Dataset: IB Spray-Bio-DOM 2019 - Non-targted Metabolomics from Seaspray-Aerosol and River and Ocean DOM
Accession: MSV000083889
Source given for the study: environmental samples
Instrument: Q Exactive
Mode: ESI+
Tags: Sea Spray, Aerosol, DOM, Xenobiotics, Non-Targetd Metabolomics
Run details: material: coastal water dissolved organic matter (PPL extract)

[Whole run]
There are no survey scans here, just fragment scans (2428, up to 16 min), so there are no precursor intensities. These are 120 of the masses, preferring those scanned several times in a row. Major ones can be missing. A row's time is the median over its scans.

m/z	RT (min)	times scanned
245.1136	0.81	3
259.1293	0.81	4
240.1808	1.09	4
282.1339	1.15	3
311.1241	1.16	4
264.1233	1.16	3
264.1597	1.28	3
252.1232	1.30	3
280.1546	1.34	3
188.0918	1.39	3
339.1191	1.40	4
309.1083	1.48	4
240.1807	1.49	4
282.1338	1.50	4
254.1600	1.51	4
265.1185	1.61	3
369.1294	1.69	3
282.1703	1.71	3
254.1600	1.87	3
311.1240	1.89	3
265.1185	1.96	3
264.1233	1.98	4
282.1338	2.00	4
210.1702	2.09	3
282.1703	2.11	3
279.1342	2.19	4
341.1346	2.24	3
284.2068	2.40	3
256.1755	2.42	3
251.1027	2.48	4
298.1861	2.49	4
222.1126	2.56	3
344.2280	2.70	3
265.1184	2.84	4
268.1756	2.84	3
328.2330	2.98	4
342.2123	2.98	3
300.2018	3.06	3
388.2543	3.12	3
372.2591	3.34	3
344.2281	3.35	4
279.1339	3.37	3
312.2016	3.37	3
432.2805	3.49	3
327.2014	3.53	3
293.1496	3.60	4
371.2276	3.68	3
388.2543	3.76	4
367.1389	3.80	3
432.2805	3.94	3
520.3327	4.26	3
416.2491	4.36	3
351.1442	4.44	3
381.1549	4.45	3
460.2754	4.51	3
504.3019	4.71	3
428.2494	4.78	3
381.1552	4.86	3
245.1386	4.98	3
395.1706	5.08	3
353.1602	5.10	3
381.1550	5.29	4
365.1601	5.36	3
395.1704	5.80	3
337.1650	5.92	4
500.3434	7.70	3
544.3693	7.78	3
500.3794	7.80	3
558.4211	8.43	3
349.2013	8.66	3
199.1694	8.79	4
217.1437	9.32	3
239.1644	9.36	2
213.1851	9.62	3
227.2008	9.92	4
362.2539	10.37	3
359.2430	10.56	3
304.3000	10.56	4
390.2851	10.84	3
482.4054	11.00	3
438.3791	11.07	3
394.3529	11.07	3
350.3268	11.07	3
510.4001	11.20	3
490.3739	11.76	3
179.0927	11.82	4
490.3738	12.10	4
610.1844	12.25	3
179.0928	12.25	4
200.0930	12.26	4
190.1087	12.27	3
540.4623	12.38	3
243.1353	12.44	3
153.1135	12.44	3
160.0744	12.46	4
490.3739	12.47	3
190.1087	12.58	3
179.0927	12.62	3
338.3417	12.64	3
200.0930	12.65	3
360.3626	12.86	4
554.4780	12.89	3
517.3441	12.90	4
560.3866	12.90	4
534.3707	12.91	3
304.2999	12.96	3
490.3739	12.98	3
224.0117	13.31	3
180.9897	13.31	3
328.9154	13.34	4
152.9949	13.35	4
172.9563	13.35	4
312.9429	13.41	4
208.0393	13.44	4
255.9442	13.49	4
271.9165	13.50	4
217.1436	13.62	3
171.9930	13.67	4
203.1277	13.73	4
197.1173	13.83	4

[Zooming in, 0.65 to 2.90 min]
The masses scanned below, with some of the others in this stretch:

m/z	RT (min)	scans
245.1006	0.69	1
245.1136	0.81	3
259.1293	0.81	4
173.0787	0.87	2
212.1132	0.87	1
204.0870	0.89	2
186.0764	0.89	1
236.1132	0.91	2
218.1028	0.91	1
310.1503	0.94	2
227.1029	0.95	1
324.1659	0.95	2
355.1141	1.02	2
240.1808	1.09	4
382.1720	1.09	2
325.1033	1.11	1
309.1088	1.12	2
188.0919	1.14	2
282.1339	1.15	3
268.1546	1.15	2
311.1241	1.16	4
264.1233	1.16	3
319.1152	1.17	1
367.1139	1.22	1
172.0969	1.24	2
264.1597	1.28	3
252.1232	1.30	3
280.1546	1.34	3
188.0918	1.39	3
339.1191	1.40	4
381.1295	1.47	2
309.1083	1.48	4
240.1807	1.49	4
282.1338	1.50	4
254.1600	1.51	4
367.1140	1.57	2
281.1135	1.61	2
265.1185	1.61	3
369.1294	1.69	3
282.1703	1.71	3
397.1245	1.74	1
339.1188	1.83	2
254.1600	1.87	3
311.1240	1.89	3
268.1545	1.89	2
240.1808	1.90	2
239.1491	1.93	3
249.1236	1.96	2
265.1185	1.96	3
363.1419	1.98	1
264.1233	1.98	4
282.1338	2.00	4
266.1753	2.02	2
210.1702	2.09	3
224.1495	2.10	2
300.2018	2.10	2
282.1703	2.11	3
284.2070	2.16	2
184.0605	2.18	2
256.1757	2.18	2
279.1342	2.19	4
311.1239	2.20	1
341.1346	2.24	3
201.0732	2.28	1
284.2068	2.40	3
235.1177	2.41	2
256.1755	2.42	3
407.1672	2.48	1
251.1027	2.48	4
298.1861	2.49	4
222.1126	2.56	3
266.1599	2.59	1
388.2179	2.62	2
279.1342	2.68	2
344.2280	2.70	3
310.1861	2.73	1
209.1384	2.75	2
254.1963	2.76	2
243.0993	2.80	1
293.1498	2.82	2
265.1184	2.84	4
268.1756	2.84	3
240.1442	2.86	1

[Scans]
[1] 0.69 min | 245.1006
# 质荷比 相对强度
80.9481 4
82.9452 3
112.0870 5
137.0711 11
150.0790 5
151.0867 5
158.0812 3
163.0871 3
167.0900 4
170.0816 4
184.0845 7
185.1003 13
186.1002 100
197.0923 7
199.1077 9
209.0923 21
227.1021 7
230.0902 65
By mass alone: 151.0867 C8H11N2O+, 137.0711 C7H9N2O+. Formula: undetermined. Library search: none.

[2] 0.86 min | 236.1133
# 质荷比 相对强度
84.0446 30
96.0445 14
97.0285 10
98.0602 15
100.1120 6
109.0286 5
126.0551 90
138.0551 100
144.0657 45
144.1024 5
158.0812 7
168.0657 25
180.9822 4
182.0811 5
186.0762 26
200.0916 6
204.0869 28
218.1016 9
Likely Methyl 2-acetamido-2-deoxy-glucopyranoside, COC1OC(CO)C(O)C(O)C1NC(C)=O or a close isomer (C9H17NO6, [M+H]+). Confidence 0.78. Class: Organooxygen compounds.
Assigned peaks:
  84.0446 C4H6NO+
  96.0445 C5H6NO+
  97.0285 C5H5O2+
  98.0602 C5H8NO+
  100.1120 C6H14N+
  109.0286 C6H5O2+
  126.0551 C6H8NO2+
  138.0551 C7H8NO2+
  144.0657 C6H10NO3+ loss of C3H8O3
  144.1024 C7H14NO2+ loss of C2H4O4
  158.0812 C7H12NO3+ loss of C2H6O3
  168.0657 C8H10NO3+
  182.0811 C9H12NO3+ loss of 3 H2O
  186.0762 C8H12NO4+
  200.0916 C9H14NO4+ loss of 2 H2O
  204.0869 C8H14NO5+ loss of CH4O
  218.1016 C9H16NO5+ loss of H2O

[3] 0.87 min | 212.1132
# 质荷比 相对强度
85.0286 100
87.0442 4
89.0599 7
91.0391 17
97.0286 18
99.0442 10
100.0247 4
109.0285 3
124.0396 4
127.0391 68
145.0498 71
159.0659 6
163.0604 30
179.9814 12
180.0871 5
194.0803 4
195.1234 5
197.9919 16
Ion C7H18NO6+, likely [M+NH4]+ of C7H14O6; structure open. Confidence 0.97.
Ranked candidates for C7H14O6 [M+NH4]+:
  0.50 Methyl beta-galactoside, COC1OC(CO)C(O)C(O)C1O
  0.11 1-(5-hydroxy-4-methoxy-1,3-dioxan-2-yl)ethane-1,2-diol, COC1OC(C(O)CO)OCC1O
  0.39 not listed
Assigned peaks:
  85.0286 C4H5O2+
  87.0442 C4H7O2+
  89.0599 C4H9O2+
  91.0391 C3H7O3+
  97.0286 C5H5O2+
  99.0442 C5H7O2+
  127.0391 C6H7O3+
  145.0498 C6H9O4+
  159.0659 C7H11O4+ loss of 2 H2O + NH3
  163.0604 C6H11O5+
  180.0871 C6H14NO5+ loss of CH4O

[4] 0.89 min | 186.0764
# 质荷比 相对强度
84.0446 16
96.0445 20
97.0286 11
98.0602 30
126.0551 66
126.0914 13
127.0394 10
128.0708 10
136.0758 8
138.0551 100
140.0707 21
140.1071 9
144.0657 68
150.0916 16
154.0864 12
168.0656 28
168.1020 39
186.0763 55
The ion is C8H12NO4+. Possibly formed in the source. Confidence 1.00.
Assigned peaks:
  84.0446 C4H6NO+
  96.0445 C5H6NO+ loss of C3H6O3
  97.0286 C5H5O2+ loss of C3H7NO2
  98.0602 C5H8NO+ loss of C3H4O3
  126.0551 C6H8NO2+ loss of C2H4O2
  127.0394 C6H7O3+ loss of C2H5NO
  128.0708 C6H10NO2+ loss of C2H2O2
  138.0551 C7H8NO2+ loss of CH4O2
  140.0707 C7H10NO2+ loss of CH2O2
  144.0657 C6H10NO3+ loss of C2H2O
  168.0656 C8H10NO3+ loss of H2O
  186.0763 precursor

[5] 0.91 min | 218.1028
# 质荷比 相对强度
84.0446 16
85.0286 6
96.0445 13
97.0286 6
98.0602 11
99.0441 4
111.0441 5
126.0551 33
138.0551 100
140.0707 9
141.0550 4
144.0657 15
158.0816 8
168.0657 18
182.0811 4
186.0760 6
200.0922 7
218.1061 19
Appears at about the same time as scan 2, and the two masses fit one molecule, C9H17NO6, as [M+H]+ there and [M+H-H2O]+ here. So this ion is probably C9H16NO5+.
Assigned peaks:
  84.0446 C4H6NO+
  85.0286 C4H5O2+
  96.0445 C5H6NO+
  97.0286 C5H5O2+
  98.0602 C5H8NO+
  111.0441 C6H7O2+
  126.0551 C6H8NO2+ loss of C3H8O3
  138.0551 C7H8NO2+
  140.0707 C7H10NO2+ loss of C2H6O3
  141.0550 C7H9O3+ loss of C2H7NO2
  144.0657 C6H10NO3+ loss of C3H6O2
  158.0816 C7H12NO3+ loss of C2H4O2
  168.0657 C8H10NO3+
  182.0811 C9H12NO3+ loss of 2 H2O
  186.0760 C8H12NO4+ loss of CH4O
  200.0922 C9H14NO4+ loss of H2O

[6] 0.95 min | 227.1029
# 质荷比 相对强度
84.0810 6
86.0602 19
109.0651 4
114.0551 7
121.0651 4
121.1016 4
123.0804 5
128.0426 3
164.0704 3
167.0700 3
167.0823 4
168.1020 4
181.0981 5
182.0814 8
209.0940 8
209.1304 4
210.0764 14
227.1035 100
The ion is C10H15N2O4+. Confidence 0.98. Class: Carboxylic acids and derivatives.
Assigned peaks:
  84.0810 C5H10N+
  86.0602 C4H8NO+
  109.0651 C7H9O+
  114.0551 C5H8NO2+
  121.0651 C8H9O+
  121.1016 C9H13+
  123.0804 C8H11O+
  164.0704 C9H10NO2+ loss of CH5NO2
  167.0700 C9H11O3+ loss of CH4N2O
  167.0823 C8H11N2O2+ loss of C2H4O2
  168.1020 C9H14NO2+ loss of CHNO2
  181.0981 C9H13N2O2+ loss of CH2O2
  182.0814 C9H12NO3+ loss of CH3NO
  210.0764 C10H12NO4+ loss of NH3
  227.1035 precursor

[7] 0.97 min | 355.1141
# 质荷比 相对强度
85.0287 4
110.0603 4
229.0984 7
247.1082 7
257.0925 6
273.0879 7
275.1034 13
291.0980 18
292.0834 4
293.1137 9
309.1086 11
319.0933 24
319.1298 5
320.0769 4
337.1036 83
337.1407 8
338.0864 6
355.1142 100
Ion C15H19N2O8+, likely [M+H]+ of C15H18N2O8; structure open. Confidence 0.87.
Ranked candidates for C15H18N2O8 [M+H]+:
  0.08 O=C(O)CCCC(NC=CC1=CC(C(=O)O)=NC(C(=O)O)C1)C(=O)O (in silico)
  0.04 Nc1c(CC(=O)O)c(N)c(CC(=O)O)c(CC(=O)O)c1CCC(=O)O
  0.03 Nc1c(CCC(=O)O)c(CC(=O)O)c(N)c(CC(=O)O)c1CC(=O)O
  0.85 not listed
Assigned peaks:
  85.0287 C4H5O2+
  110.0603 C6H8NO+
  247.1082 C13H15N2O3+
  257.0925 C14H13N2O3+
  273.0879 C14H13N2O4+
  275.1034 C14H15N2O4+ loss of CH4O4
  291.0980 C14H15N2O5+ loss of CH2O2 + H2O
  293.1137 C14H17N2O5+ loss of CH2O3
  309.1086 C14H17N2O6+ loss of CH2O2
  319.0933 C15H15N2O6+ loss of 2 H2O
  320.0769 C15H14NO7+ loss of H2O + NH3
  337.1036 C15H17N2O7+ loss of H2O
  338.0864 C15H16NO8+ loss of NH3
  355.1142 precursor

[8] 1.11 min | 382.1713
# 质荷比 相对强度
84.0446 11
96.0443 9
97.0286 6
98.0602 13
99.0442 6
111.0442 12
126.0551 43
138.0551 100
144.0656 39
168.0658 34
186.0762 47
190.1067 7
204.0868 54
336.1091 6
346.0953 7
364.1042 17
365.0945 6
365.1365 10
Ion C15H28NO10+, likely [M+H]+ of C15H27NO10; structure open. Confidence 0.98. Class: Organooxygen compounds.
Assigned peaks:
  84.0446 C4H6NO+
  96.0443 C5H6NO+
  97.0286 C5H5O2+
  98.0602 C5H8NO+
  99.0442 C5H7O2+
  111.0442 C6H7O2+
  126.0551 C6H8NO2+
  138.0551 C7H8NO2+
  144.0656 C6H10NO3+
  168.0658 C8H10NO3+
  186.0762 C8H12NO4+
  190.1067 C8H16NO4+
  204.0868 C8H14NO5+

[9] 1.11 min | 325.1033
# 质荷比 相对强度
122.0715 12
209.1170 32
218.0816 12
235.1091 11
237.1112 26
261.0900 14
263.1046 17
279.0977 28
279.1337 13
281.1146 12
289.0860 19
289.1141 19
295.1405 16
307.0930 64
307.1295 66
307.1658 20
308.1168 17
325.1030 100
Ion formula probably C14H17N2O7+. The call may need more than this one scan.

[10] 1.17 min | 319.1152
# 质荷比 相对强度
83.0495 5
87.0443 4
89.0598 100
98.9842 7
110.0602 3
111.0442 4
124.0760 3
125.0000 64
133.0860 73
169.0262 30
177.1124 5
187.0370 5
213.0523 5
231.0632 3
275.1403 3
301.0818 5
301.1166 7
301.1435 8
Ion C10H24O9P+, likely [M+H]+ of C10H23O9P; structure open. Confidence 0.95. Class: Organic phosphoric acids and derivatives.
Ranked candidates for C10H23O9P [M+H]+:
  0.22 O=P(O)(O)OCCOCCOCCOCCOCCO (in silico)
  0.78 not listed
Assigned peaks:
  83.0495 C5H7O+
  87.0443 C4H7O2+
  89.0598 C4H9O2+
  98.9842 H4O4P+
  125.0000 C2H6O4P+
  169.0262 C4H10O5P+
  177.1124 C8H17O4+
  187.0370 C4H12O6P+
  213.0523 C6H14O6P+

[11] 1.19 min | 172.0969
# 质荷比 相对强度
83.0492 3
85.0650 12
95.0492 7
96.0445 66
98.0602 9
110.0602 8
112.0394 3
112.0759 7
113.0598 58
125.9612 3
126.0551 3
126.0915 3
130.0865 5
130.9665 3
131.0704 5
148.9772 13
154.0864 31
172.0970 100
The ion is C8H14NO3+. Confidence 0.99.
Assigned peaks:
  83.0492 C5H7O+ loss of C3H7NO2
  85.0650 C5H9O+ loss of C3H5NO2
  95.0492 C6H7O+ loss of C2H7NO2
  96.0445 C5H6NO+ loss of C3H8O2
  98.0602 C5H8NO+ loss of C3H6O2
  110.0602 C6H8NO+ loss of C2H6O2
  112.0394 C5H6NO2+ loss of C3H8O
  112.0759 C6H10NO+ loss of C2H4O2
  113.0598 C6H9O2+ loss of C2H5NO
  126.0551 C6H8NO2+ loss of C2H6O
  130.0865 C6H12NO2+ loss of C2H2O
  131.0704 C6H11O3+ loss of C2H3N
  154.0864 C8H12NO2+ loss of H2O
  172.0970 precursor

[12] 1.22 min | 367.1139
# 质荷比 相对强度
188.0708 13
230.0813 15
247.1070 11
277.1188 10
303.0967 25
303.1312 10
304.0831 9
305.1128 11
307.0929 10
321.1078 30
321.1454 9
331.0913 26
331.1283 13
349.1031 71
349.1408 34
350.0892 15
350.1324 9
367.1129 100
The ion is C16H19N2O8+. Confidence 0.94.
Assigned peaks:
  188.0708 C11H10NO2+
  230.0813 C13H12NO3+
  247.1070 C13H15N2O3+
  277.1188 C14H17N2O4+ loss of C2H2O4
  305.1128 C15H17N2O5+ loss of CH2O3
  307.0929 C14H15N2O6+ loss of C2H4O2
  321.1078 C15H17N2O6+ loss of CH2O2
  349.1031 C16H17N2O7+ loss of H2O
  367.1129 precursor

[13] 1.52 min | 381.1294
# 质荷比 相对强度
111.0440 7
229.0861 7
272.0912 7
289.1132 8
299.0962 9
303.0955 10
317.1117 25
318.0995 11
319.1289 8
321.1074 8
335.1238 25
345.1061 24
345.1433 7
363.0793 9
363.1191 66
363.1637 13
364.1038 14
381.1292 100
C17H21N2O8+ fits the precursor's mass; [M+H]+ of C17H20N2O8. Structure not assigned.
Assigned peaks:
  111.0440 C6H7O2+
  229.0861 C14H13O3+
  272.0912 C15H14NO4+
  303.0955 C12H17NO8+•
  317.1117 C13H19NO8+•
  319.1289 C16H19N2O5+ loss of CH2O3
  321.1074 C15H17N2O6+ loss of C2H4O2
  335.1238 C16H19N2O6+ loss of CH2O2
  363.1191 C17H19N2O7+ loss of H2O
  364.1038 C17H18NO8+ loss of NH3
  381.1292 precursor

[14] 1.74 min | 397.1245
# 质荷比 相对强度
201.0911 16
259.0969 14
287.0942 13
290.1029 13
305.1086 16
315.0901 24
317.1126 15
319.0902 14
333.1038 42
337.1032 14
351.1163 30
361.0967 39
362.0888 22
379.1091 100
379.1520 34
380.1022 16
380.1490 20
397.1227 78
Neutral losses: C2H4O2 to 337.1032. Formula: undetermined. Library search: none.

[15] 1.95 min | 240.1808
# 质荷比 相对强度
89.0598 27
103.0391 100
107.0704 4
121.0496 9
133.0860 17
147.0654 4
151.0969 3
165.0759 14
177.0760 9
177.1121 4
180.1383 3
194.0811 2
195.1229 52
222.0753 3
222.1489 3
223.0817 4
Ion C10H26NO5+, likely [M+NH4]+ of C10H22O5; structure open. Confidence 0.81.
Assigned peaks:
  89.0598 C4H9O2+
  103.0391 C4H7O3+
  107.0704 C4H11O3+
  121.0496 C4H9O4+
  195.1229 C8H19O5+ loss of C2H7N

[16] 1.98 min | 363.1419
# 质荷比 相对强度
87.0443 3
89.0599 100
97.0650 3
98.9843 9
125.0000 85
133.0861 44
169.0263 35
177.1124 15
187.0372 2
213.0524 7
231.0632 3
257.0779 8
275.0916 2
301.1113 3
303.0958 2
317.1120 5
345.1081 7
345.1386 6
By mass alone: 89.0599 C4H9O2+. Possible markers: 89.0599 (polyethylene glycol unit). Formula candidates: C12H28O10P+ 0.26; C17H24NaO7+ 0.16. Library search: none.

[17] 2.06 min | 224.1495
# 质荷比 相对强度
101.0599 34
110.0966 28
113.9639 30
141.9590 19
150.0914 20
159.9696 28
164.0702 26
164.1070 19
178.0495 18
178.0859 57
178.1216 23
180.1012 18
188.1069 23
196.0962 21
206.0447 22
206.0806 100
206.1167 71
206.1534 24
Formula: undetermined. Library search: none.

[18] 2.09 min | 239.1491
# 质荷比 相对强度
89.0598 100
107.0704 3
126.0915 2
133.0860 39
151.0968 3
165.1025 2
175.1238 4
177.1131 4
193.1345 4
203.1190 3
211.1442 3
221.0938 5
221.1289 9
Likely pentaethylene glycol, OCCOCCOCCOCCOCCO (C10H22O6, [M+H]+). Confidence 0.77.
Ranked candidates for C10H22O6 [M+H]+:
  0.77 pentaethylene glycol, OCCOCCOCCOCCOCCO
  0.23 not listed
Assigned peaks:
  89.0598 C4H9O2+
  177.1131 C8H17O4+ loss of C2H6O2

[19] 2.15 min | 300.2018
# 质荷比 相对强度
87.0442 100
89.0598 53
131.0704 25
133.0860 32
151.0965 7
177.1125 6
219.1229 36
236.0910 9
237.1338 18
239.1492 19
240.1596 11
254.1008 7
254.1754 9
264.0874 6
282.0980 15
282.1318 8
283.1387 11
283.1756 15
Likely Hexaethylene glycol, OCCOCCOCCOCCOCCOCCO (C12H26O7, [M+NH4]+). Confidence 0.77. Class: Organooxygen compounds.
Ranked candidates for C12H26O7 [M+NH4]+:
  0.77 Hexaethylene glycol, OCCOCCOCCOCCOCCOCCO
  0.23 not listed
Assigned peaks:
  87.0442 C4H7O2+
  89.0598 C4H9O2+
  131.0704 C6H11O3+
  151.0965 C6H15O4+
  219.1229 C10H19O5+
  237.1338 C10H21O6+
  239.1492 C10H23O6+ loss of C2H7NO
  283.1756 C12H27O7+ loss of NH3

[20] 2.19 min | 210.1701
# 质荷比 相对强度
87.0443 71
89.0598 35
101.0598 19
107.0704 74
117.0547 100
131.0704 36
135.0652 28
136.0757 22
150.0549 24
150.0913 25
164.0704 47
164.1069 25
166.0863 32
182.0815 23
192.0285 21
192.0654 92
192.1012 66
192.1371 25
The ion is C9H24NO4+. A better scan would help confirm this.

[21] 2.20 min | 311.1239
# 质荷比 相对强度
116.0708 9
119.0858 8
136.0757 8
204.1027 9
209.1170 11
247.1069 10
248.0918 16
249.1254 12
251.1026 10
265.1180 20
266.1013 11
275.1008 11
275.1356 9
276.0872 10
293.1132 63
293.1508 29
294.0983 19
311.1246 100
Ion C14H19N2O6+, likely [M+H]+ of C14H18N2O6; structure open. Confidence 0.84.
Assigned peaks:
  116.0708 C5H10NO2+
  119.0858 C9H11+
  136.0757 C8H10NO+
  204.1027 C12H14NO2+
  209.1170 C12H17O3+
  248.0918 C13H14NO4+ loss of CH5NO2
  251.1026 C12H15N2O4+ loss of C2H4O2
  265.1180 C13H17N2O4+ loss of CH2O2
  276.0872 C14H14NO5+ loss of H2O + NH3
  293.1132 C14H17N2O5+ loss of H2O
  294.0983 C14H16NO6+ loss of NH3
  311.1246 precursor

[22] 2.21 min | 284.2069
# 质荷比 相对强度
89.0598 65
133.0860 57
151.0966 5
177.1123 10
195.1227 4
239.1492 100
[M+NH4]+ of C12H26O6; best candidate, uncertain: 3,6,9,12,15-Pentaoxaheptadecan-1-ol, CCOCCOCCOCCOCCOCCO. Confidence 0.55. Class: Organooxygen compounds.
Ranked candidates for C12H26O6 [M+NH4]+:
  0.55 3,6,9,12,15-Pentaoxaheptadecan-1-ol, CCOCCOCCOCCOCCOCCO
  0.45 not listed
Assigned peaks:
  89.0598 C4H9O2+
  151.0966 C6H15O4+
  195.1227 C8H19O5+ loss of C4H11NO
  239.1492 C10H23O6+ loss of C2H7N

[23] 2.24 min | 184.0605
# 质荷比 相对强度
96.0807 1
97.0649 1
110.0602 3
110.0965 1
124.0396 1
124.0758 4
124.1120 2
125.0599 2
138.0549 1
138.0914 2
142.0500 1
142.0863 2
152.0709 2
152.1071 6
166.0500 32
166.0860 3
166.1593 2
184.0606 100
Ion C8H10NO4+, likely [M+H]+ of C8H9NO4; structure open. Confidence 0.95.
Assigned peaks:
  110.0602 C6H8NO+ loss of C2H2O3
  125.0599 C7H9O2+ loss of CHNO2
  142.0500 C6H8NO3+ loss of C2H2O
  166.0500 C8H8NO3+ loss of H2O
  184.0606 precursor

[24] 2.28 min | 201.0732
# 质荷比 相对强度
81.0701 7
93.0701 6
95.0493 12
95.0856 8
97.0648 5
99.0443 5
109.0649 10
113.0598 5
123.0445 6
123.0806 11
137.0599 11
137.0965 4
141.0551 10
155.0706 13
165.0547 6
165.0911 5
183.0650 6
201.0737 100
Formula: undetermined. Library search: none.

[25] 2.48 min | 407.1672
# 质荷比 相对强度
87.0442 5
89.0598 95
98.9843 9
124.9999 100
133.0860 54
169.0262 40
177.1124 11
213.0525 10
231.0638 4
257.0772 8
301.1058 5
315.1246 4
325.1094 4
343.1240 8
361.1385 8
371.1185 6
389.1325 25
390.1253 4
Ion C14H32O11P+, likely [M+H]+ of C14H31O11P; structure open. Confidence 0.96.
Ranked candidates for C14H31O11P [M+H]+:
  0.20 O=P(O)(O)OCCOCCOCCOCCOCCOCCOCCO (in silico)
  0.80 not listed
Assigned peaks:
  87.0442 C4H7O2+
  89.0598 C4H9O2+
  98.9843 H4O4P+
  124.9999 C2H6O4P+
  169.0262 C4H10O5P+
  177.1124 C8H17O4+
  213.0525 C6H14O6P+
  301.1058 C10H22O8P+

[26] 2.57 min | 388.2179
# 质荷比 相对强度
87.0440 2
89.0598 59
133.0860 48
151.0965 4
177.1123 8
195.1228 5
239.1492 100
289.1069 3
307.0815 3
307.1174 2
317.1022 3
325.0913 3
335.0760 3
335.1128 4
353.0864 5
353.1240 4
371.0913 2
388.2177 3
Ion C15H34NO10+, likely [M+NH4]+ of C15H30O10; structure open. Confidence 0.95.
Assigned peaks:
  89.0598 C4H9O2+
  177.1123 C8H17O4+
  195.1228 C8H19O5+
  239.1492 C10H23O6+
  388.2177 precursor

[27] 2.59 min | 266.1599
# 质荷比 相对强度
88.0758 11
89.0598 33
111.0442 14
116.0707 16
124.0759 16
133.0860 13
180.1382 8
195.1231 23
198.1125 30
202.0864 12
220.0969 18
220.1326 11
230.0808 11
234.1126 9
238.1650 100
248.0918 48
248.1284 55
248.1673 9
The ion is C11H24NO6+. Another ion of the same compound would help confirm this. Confidence 0.96.
Assigned peaks:
  88.0758 C4H10NO+
  89.0598 C4H9O2+
  111.0442 C6H7O2+
  116.0707 C5H10NO2+
  124.0759 C7H10NO+
  195.1231 C8H19O5+ loss of C3H5NO
  198.1125 C10H16NO3+
  238.1650 C10H24NO5+ loss of CO

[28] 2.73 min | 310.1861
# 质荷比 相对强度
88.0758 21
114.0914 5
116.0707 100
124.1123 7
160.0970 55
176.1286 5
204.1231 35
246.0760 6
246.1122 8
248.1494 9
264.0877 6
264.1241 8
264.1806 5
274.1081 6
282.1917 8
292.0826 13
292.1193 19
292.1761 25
Ion C13H28NO7+, likely [M+H]+ of C13H27NO7; structure open. Confidence 0.95.
Assigned peaks:
  88.0758 C4H10NO+
  114.0914 C6H12NO+
  116.0707 C5H10NO2+
  124.1123 C8H14N+
  160.0970 C7H14NO3+
  176.1286 C8H18NO3+
  204.1231 C9H18NO4+
  248.1494 C11H22NO5+ loss of C2H6O2
  264.1806 C12H26NO5+ loss of CH2O2
  282.1917 C12H28NO6+ loss of CO
  292.1761 C13H26NO6+ loss of H2O

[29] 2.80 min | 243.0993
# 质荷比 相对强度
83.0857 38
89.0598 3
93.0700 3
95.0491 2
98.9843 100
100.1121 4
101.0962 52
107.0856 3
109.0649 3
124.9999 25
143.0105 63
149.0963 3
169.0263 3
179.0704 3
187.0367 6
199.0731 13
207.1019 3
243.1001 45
[M+H]+ of C8H19O6P; best candidate, uncertain: 2-butoxyethyl 2-hydroxyethyl hydrogen phosphate, CCCCOCCOP(=O)(O)OCCO. Confidence 0.63. Class: Organic phosphoric acids and derivatives.
Ranked candidates for C8H19O6P [M+H]+:
  0.63 2-butoxyethyl 2-hydroxyethyl hydrogen phosphate, CCCCOCCOP(=O)(O)OCCO
  0.37 not listed
Assigned peaks:
  83.0857 C6H11+
  98.9843 H4O4P+
  101.0962 C6H13O+
  124.9999 C2H6O4P+
  143.0105 C2H8O5P+
  187.0367 C4H12O6P+ loss of C4H8
  199.0731 C6H16O5P+ loss of C2H4O
  243.1001 precursor

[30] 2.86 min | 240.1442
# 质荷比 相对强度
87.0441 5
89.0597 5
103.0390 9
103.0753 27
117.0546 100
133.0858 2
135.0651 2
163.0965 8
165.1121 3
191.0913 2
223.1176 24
The ion is C9H22NO6+. Confidence 1.00. Class: Carboxylic acids and derivatives.
Assigned peaks:
  87.0441 C4H7O2+
  89.0597 C4H9O2+
  103.0390 C4H7O3+
  103.0753 C5H11O2+
  117.0546 C5H9O3+
  163.0965 C7H15O4+ loss of C2H7NO2
  223.1176 C9H19O6+ loss of NH3

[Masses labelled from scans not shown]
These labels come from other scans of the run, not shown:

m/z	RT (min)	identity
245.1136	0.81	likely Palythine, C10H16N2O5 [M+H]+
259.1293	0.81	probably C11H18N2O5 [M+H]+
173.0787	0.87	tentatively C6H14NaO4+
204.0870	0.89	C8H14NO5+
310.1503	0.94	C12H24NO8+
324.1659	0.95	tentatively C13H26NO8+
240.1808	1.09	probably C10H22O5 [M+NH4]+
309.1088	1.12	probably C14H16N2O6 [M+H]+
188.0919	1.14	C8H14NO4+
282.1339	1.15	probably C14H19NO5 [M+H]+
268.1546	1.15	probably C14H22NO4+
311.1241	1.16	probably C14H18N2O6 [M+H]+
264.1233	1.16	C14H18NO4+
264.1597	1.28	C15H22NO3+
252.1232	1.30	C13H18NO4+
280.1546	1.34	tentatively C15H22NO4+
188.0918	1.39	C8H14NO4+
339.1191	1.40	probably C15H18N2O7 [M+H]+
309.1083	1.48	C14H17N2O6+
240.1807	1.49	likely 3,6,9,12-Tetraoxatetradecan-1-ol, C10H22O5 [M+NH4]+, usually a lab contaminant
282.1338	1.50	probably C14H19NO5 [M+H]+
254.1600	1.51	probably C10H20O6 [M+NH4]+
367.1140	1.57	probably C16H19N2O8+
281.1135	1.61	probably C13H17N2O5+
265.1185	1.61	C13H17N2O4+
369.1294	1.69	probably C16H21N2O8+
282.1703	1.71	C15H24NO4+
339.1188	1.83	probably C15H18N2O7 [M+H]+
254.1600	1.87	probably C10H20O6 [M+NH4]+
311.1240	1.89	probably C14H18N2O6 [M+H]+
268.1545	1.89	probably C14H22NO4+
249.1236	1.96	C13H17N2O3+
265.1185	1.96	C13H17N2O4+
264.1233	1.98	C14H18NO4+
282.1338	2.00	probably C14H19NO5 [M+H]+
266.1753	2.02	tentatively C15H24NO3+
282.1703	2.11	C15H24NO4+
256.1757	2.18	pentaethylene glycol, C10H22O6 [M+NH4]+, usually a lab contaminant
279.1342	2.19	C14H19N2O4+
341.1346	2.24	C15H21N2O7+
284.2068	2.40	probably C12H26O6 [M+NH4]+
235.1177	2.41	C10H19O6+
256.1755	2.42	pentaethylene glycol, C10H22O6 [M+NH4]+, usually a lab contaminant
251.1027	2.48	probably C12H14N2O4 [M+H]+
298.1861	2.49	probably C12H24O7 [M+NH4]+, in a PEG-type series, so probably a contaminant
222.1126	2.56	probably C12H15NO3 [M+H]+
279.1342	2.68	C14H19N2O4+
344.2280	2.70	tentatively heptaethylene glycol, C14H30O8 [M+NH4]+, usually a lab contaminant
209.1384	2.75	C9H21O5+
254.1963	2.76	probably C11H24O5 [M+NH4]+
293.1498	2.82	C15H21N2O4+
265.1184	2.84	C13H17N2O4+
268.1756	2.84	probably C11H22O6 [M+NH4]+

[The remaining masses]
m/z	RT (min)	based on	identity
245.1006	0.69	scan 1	unknown
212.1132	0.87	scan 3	probably C7H14O6 [M+NH4]+
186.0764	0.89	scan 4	C8H12NO4+
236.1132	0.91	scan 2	likely Methyl 2-acetamido-2-deoxy-glucopyranoside or an isomer, C9H17NO6 [M+H]+
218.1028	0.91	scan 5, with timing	probably [M+H-H2O]+ of the molecule that gives 236.1132 (likely Methyl 2-acetamido-2-deoxy-glucopyranoside or an isomer)
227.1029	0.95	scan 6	C10H15N2O4+
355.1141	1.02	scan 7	probably C15H18N2O8 [M+H]+
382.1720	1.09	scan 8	probably C15H27NO10 [M+H]+
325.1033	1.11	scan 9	tentatively C14H17N2O7+
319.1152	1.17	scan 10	probably C10H23O9P [M+H]+
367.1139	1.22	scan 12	C16H19N2O8+
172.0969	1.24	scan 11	C8H14NO3+
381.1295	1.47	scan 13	probably C17H20N2O8 [M+H]+
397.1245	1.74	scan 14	unknown
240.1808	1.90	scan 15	probably C10H22O5 [M+NH4]+
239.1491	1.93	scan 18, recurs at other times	likely pentaethylene glycol, C10H22O6 [M+H]+, usually a lab contaminant (perhaps background, or a peak's tail)
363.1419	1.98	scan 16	unknown
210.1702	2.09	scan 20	probably C9H24NO4+
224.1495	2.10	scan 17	unknown
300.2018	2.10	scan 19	likely Hexaethylene glycol, C12H26O7 [M+NH4]+, usually a lab contaminant
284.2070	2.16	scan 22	tentatively 3,6,9,12,15-Pentaoxaheptadecan-1-ol, C12H26O6 [M+NH4]+, usually a lab contaminant
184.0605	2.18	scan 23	probably C8H9NO4 [M+H]+
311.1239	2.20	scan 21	probably C14H18N2O6 [M+H]+
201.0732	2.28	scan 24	unknown
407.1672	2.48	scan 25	probably C14H31O11P [M+H]+
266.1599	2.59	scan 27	probably C11H24NO6+, in a PEG-type series, so probably a contaminant
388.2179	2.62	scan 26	probably C15H30O10 [M+NH4]+
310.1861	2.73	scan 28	probably C13H27NO7 [M+H]+, in a PEG-type series, so probably a contaminant
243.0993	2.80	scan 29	tentatively 2-butoxyethyl 2-hydroxyethyl hydrogen phosphate, C8H19O6P [M+H]+, usually a lab contaminant
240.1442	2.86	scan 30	C9H22NO6+, in a PEG-type series, so probably a contaminant

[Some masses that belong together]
- At 0.91 min, 2 masses probably come from one molecule, likely Methyl 2-acetamido-2-deoxy-glucopyranoside or an isomer (C9H17NO6): 236.1132 [M+H]+ and 218.1028 [M+H-H2O]+.